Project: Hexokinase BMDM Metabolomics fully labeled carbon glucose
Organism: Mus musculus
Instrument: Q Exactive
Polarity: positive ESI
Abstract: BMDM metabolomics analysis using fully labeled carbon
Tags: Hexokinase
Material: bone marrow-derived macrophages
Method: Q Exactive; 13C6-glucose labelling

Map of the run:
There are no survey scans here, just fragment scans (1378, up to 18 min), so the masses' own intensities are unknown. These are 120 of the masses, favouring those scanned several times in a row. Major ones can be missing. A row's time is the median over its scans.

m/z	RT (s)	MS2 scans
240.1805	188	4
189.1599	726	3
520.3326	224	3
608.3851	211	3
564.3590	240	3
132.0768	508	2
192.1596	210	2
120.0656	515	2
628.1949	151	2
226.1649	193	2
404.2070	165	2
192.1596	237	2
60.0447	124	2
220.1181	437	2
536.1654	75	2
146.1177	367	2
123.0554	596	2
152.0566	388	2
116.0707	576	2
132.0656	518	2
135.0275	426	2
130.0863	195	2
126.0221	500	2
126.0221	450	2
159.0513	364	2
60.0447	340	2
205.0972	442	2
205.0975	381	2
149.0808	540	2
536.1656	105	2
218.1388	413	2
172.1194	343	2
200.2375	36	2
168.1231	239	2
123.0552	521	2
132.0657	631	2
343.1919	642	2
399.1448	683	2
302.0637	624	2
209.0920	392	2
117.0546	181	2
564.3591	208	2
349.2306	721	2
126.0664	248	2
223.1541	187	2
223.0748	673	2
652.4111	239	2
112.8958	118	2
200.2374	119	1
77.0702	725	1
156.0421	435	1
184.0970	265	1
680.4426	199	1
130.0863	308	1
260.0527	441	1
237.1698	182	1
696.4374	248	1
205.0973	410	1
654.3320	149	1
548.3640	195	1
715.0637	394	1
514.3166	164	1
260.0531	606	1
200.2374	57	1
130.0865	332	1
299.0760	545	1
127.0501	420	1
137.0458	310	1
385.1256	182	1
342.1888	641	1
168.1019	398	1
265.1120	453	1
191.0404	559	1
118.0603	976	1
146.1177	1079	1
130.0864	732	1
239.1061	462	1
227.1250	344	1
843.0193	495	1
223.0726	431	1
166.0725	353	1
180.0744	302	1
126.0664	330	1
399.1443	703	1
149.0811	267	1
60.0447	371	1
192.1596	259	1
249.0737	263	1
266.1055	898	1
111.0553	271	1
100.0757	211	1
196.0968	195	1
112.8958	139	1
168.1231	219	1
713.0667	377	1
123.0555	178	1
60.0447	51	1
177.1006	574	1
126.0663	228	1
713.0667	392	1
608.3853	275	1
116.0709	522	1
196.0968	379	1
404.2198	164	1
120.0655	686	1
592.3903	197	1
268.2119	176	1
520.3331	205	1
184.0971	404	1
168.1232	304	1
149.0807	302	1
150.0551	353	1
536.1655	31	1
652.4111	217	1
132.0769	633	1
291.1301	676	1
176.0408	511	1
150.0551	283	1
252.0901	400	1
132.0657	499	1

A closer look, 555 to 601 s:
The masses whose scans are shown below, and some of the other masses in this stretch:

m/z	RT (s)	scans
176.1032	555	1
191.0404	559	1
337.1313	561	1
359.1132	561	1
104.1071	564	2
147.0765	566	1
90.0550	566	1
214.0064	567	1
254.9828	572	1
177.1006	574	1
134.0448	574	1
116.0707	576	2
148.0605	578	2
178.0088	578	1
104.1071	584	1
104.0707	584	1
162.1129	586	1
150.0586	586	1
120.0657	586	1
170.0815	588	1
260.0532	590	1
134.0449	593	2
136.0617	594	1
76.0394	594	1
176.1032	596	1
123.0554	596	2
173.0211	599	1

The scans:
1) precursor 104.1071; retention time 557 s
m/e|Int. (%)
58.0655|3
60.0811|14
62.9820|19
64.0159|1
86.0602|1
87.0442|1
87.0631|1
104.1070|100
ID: Composition C5H14NO+; not identified further.

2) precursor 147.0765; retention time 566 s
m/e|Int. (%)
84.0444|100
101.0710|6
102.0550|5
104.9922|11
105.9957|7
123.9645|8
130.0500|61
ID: Tentatively Glutamine, NC(=O)CCC(N)C(=O)O or a related isomer (C5H10N2O3, [M+H]+). Class: Carboxylic acids and derivatives.
Ranked candidates for C5H10N2O3 [M+H]+:
  Glutamine, NC(=O)CCC(N)C(=O)O, p=49%
  not listed, p=51%
Annotated peaks:
  84.0444 = C4H6NO+
  101.0710 = C4H9N2O+
  102.0550 = C4H8NO2+
  130.0500 = C5H8NO3+

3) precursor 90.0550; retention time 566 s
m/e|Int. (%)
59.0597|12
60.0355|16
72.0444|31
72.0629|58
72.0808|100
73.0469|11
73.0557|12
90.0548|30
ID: Ion C3H8NO2+, likely [M+H]+ of C3H7NO2; structure open.

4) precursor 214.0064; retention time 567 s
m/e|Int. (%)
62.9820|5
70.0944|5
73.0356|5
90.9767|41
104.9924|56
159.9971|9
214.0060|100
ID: Reads as salt cluster ion (C5H7NO4Na3+).

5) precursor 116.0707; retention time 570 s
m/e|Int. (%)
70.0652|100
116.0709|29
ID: Ion C5H10NO2+, likely [M+H]+ of C5H9NO2; structure open. Class: Carboxylic acids and derivatives.
Ranked candidates for C5H9NO2 [M+H]+:
  Proline, O=C(O)C1CCCN1, p=41%
  not listed, p=59%
Annotated peaks:
  70.0652 = C4H8N+
  116.0709 = C5H10NO2+ precursor

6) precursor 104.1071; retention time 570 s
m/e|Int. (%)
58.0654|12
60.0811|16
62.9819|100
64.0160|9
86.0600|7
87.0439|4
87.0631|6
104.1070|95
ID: Composition C5H14NO+; not identified further.

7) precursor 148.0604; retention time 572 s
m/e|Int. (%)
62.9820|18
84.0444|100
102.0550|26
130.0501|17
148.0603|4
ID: Level 2: glutamic acid | C5H9NO4 | [M+H]+ | C(N)(CCC(=O)O)C(=O)O Isomers are not excluded. Class: Carboxylic acids and derivatives.
Annotated peaks:
  84.0444 = C4H6NO+
  102.0550 = C4H8NO2+
  130.0501 = C5H8NO3+
  148.0603 = C5H10NO4+ precursor

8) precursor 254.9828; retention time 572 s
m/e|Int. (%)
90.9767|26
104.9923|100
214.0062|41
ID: Reads as salt cluster ion (C5H7O6Na4+).

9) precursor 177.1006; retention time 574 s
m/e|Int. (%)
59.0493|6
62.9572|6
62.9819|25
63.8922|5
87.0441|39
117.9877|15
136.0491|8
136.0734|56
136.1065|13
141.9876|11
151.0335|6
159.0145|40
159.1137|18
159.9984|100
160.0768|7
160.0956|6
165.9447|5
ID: Fragments with one fitting formula: 59.0493 C3H7O+.

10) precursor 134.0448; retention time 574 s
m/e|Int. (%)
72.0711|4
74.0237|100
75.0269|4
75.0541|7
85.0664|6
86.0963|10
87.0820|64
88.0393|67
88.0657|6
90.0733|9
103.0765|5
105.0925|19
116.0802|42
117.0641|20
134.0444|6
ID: [M+H]+ of C4H7NO4, probably Aspartic acid, NC(CC(=O)O)C(=O)O. Class: Carboxylic acids and derivatives.
Ranked candidates for C4H7NO4 [M+H]+:
  Aspartic acid, NC(CC(=O)O)C(=O)O, p=88%
  not listed, p=12%
Annotated peaks:
  74.0237 = C2H4NO2+
  88.0393 = C3H6NO2+
  134.0444 = C4H8NO4+ precursor

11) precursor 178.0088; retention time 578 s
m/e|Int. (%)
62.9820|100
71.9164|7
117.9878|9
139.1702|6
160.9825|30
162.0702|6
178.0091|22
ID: Likely inorganic or metal-containing ion.

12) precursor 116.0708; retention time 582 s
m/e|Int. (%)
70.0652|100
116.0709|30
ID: Ion C5H10NO2+, likely [M+H]+ of C5H9NO2; structure open. Class: Carboxylic acids and derivatives.
Ranked candidates for C5H9NO2 [M+H]+:
  Proline, O=C(O)C1CCCN1, p=40%
  Allylglycine, C=CCC(N)C(=O)O, p=3%
  not listed, p=57%
Annotated peaks:
  70.0652 = C4H8N+
  116.0709 = C5H10NO2+ precursor

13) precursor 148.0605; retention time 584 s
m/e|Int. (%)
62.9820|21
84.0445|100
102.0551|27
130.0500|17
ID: [M+H]+, C5H9NO4, NC(CCC(=O)O)C(=O)O, glutamic acid [level 2]. Class: Organic acids and derivatives / Carboxylic acids and derivatives.
Annotated peaks:
  84.0445 = C4H6NO+
  102.0551 = C4H8NO2+
  130.0500 = C5H8NO3+

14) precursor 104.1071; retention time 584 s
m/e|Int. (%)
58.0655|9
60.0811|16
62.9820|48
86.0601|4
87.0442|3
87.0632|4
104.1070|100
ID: Composition C5H14NO+; not identified further.

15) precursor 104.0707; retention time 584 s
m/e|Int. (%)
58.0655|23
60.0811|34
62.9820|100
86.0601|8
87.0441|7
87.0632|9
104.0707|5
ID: Ion C4H10NO2+, likely [M+H]+ of C4H9NO2; structure open.

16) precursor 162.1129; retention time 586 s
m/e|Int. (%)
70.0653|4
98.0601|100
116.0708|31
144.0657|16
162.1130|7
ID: Composition C7H16NO3+; not identified further.
Annotated peaks:
  70.0653 = C4H8N+
  98.0601 = C5H8NO+
  116.0708 = C5H10NO2+
  162.1130 = C7H16NO3+ precursor

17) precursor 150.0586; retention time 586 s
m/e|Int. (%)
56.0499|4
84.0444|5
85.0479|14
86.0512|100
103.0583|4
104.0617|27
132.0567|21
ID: Best ion formula, uncertain: C5H12NO2S+. Some main peaks are unassigned, so the spectrum may be mixed.

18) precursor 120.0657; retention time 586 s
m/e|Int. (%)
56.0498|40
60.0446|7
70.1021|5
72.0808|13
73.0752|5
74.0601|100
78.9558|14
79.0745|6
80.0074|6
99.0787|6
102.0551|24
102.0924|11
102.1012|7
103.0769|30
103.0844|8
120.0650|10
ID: Tentatively threonine, CC(O)C(N)C(=O)O (C4H9NO3, [M+H]+). Class: Carboxylic acids and derivatives.
Ranked candidates for C4H9NO3 [M+H]+:
  threonine, CC(O)C(N)C(=O)O, p=51%
  3-amino-3-hydroxy-2-methylpropanoic acid, CC(C(=O)O)C(N)O, p=9%
  Homoserine, NC(CCO)C(=O)O, p=6%
  N-(1,1-dihydroxypropan-2-yl)formamide, CC(NC=O)C(O)O, p=3%
  O=C(O)CNCCO, p=3%
  not listed, p=28%
Annotated peaks:
  56.0498 = C3H6N+
  60.0446 = C2H6NO+
  74.0601 = C3H8NO+
  102.0551 = C4H8NO2+
  120.0650 = C4H10NO3+ precursor

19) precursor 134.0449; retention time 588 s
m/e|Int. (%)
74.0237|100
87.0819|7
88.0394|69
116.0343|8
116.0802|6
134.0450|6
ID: C4H7NO4, seen as [M+H]+; assigned to Aspartic acid, NC(CC(=O)O)C(=O)O. Class: Carboxylic acids and derivatives.
Ranked candidates for C4H7NO4 [M+H]+:
  Aspartic acid, NC(CC(=O)O)C(=O)O, p=96%
  not listed, p=4%
Annotated peaks:
  74.0237 = C2H4NO2+
  88.0394 = C3H6NO2+
  116.0343 = C4H6NO3+
  134.0450 = C4H8NO4+ precursor

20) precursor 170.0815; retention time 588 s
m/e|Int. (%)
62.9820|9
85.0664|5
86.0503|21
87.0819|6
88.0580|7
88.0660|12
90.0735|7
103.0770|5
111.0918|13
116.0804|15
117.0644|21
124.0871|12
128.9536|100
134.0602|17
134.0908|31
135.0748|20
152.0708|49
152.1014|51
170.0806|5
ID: Best ion formula, uncertain: C8H12NO3+. Some main peaks are unassigned, so the spectrum may be mixed.

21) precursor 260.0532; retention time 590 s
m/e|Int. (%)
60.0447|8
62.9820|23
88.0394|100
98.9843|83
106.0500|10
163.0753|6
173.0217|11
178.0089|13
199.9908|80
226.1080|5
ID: [M+H]+ of C6H14NO8P, probably glycero-3-phosphoserine, NC(COP(=O)(O)OCC(O)CO)C(=O)O. Class: Glycerophospholipids.
Ranked candidates for C6H14NO8P [M+H]+:
  glycero-3-phosphoserine, NC(COP(=O)(O)OCC(O)CO)C(=O)O, p=72%
  NC(COP(=O)(O)OC(CO)CO)C(=O)O, p=6%
  not listed, p=22%
Annotated peaks:
  60.0447 = C2H6NO+
  88.0394 = C3H6NO2+
  98.9843 = H4O4P+
  106.0500 = C3H8NO3+
  173.0217 = C3H10O6P+

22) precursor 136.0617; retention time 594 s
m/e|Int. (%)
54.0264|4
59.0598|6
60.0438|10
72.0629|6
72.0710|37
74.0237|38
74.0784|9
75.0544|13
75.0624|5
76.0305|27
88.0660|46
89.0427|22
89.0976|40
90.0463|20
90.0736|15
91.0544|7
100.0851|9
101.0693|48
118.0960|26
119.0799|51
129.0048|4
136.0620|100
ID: Best ion formula, uncertain: C5H6N5+. Some main peaks are unassigned, so the spectrum may be mixed.

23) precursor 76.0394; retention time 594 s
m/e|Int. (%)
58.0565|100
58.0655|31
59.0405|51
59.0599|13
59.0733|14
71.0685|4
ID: Composition C2H6NO2+; not identified further. Some main peaks are unassigned, so the spectrum may be mixed.

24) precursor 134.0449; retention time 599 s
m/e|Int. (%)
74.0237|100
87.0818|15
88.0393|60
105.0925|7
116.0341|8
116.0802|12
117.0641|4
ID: Putatively Aspartic acid (C4H7NO4, [M+H]+): NC(CC(=O)O)C(=O)O. (Organic acids and derivatives / Carboxylic acids and derivatives).
Annotated peaks:
  74.0237 = C2H4NO2+
  88.0393 = C3H6NO2+
  116.0341 = C4H6NO3+

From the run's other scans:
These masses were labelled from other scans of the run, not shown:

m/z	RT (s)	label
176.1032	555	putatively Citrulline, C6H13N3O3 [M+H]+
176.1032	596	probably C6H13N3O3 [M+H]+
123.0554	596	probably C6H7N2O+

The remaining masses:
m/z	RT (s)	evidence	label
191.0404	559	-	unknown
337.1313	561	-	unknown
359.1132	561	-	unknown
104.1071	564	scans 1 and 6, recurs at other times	probably C5H14NO+ (perhaps background, or a peak's tail)
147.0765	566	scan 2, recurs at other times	tentatively Glutamine or an isomer, C5H10N2O3 [M+H]+ (perhaps background, or a peak's tail)
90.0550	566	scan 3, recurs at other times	probably C3H7NO2 [M+H]+ (perhaps background, or a peak's tail)
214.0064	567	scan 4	probably a salt cluster ion
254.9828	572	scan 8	probably a salt cluster ion
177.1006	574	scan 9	unknown
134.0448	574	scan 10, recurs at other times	likely Aspartic acid, C4H7NO4 [M+H]+ (perhaps background, or a peak's tail)
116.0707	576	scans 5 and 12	probably C5H9NO2 [M+H]+
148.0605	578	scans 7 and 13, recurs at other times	putatively glutamic acid, C5H9NO4 [M+H]+ (perhaps background, or a peak's tail)
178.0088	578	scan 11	probably an inorganic or metal-containing ion
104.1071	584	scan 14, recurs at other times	probably C5H14NO+ (perhaps background, or a peak's tail)
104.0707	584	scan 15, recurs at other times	probably C4H9NO2 [M+H]+ (perhaps background, or a peak's tail)
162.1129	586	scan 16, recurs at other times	C7H16NO3+ (perhaps background, or a peak's tail)
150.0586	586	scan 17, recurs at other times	tentatively C5H12NO2S+ (the spectrum may be mixed) (perhaps background, or a peak's tail)
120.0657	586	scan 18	tentatively threonine, C4H9NO3 [M+H]+
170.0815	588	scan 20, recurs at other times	tentatively C8H12NO3+ (the spectrum may be mixed) (perhaps background, or a peak's tail)
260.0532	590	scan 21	likely glycero-3-phosphoserine, C6H14NO8P [M+H]+
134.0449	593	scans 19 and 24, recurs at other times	Aspartic acid, C4H7NO4 [M+H]+ (perhaps background, or a peak's tail)
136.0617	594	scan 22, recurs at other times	tentatively C5H6N5+ (the spectrum may be mixed) (perhaps background, or a peak's tail)
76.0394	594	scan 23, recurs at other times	probably C2H6NO2+ (the spectrum may be mixed) (perhaps background, or a peak's tail)
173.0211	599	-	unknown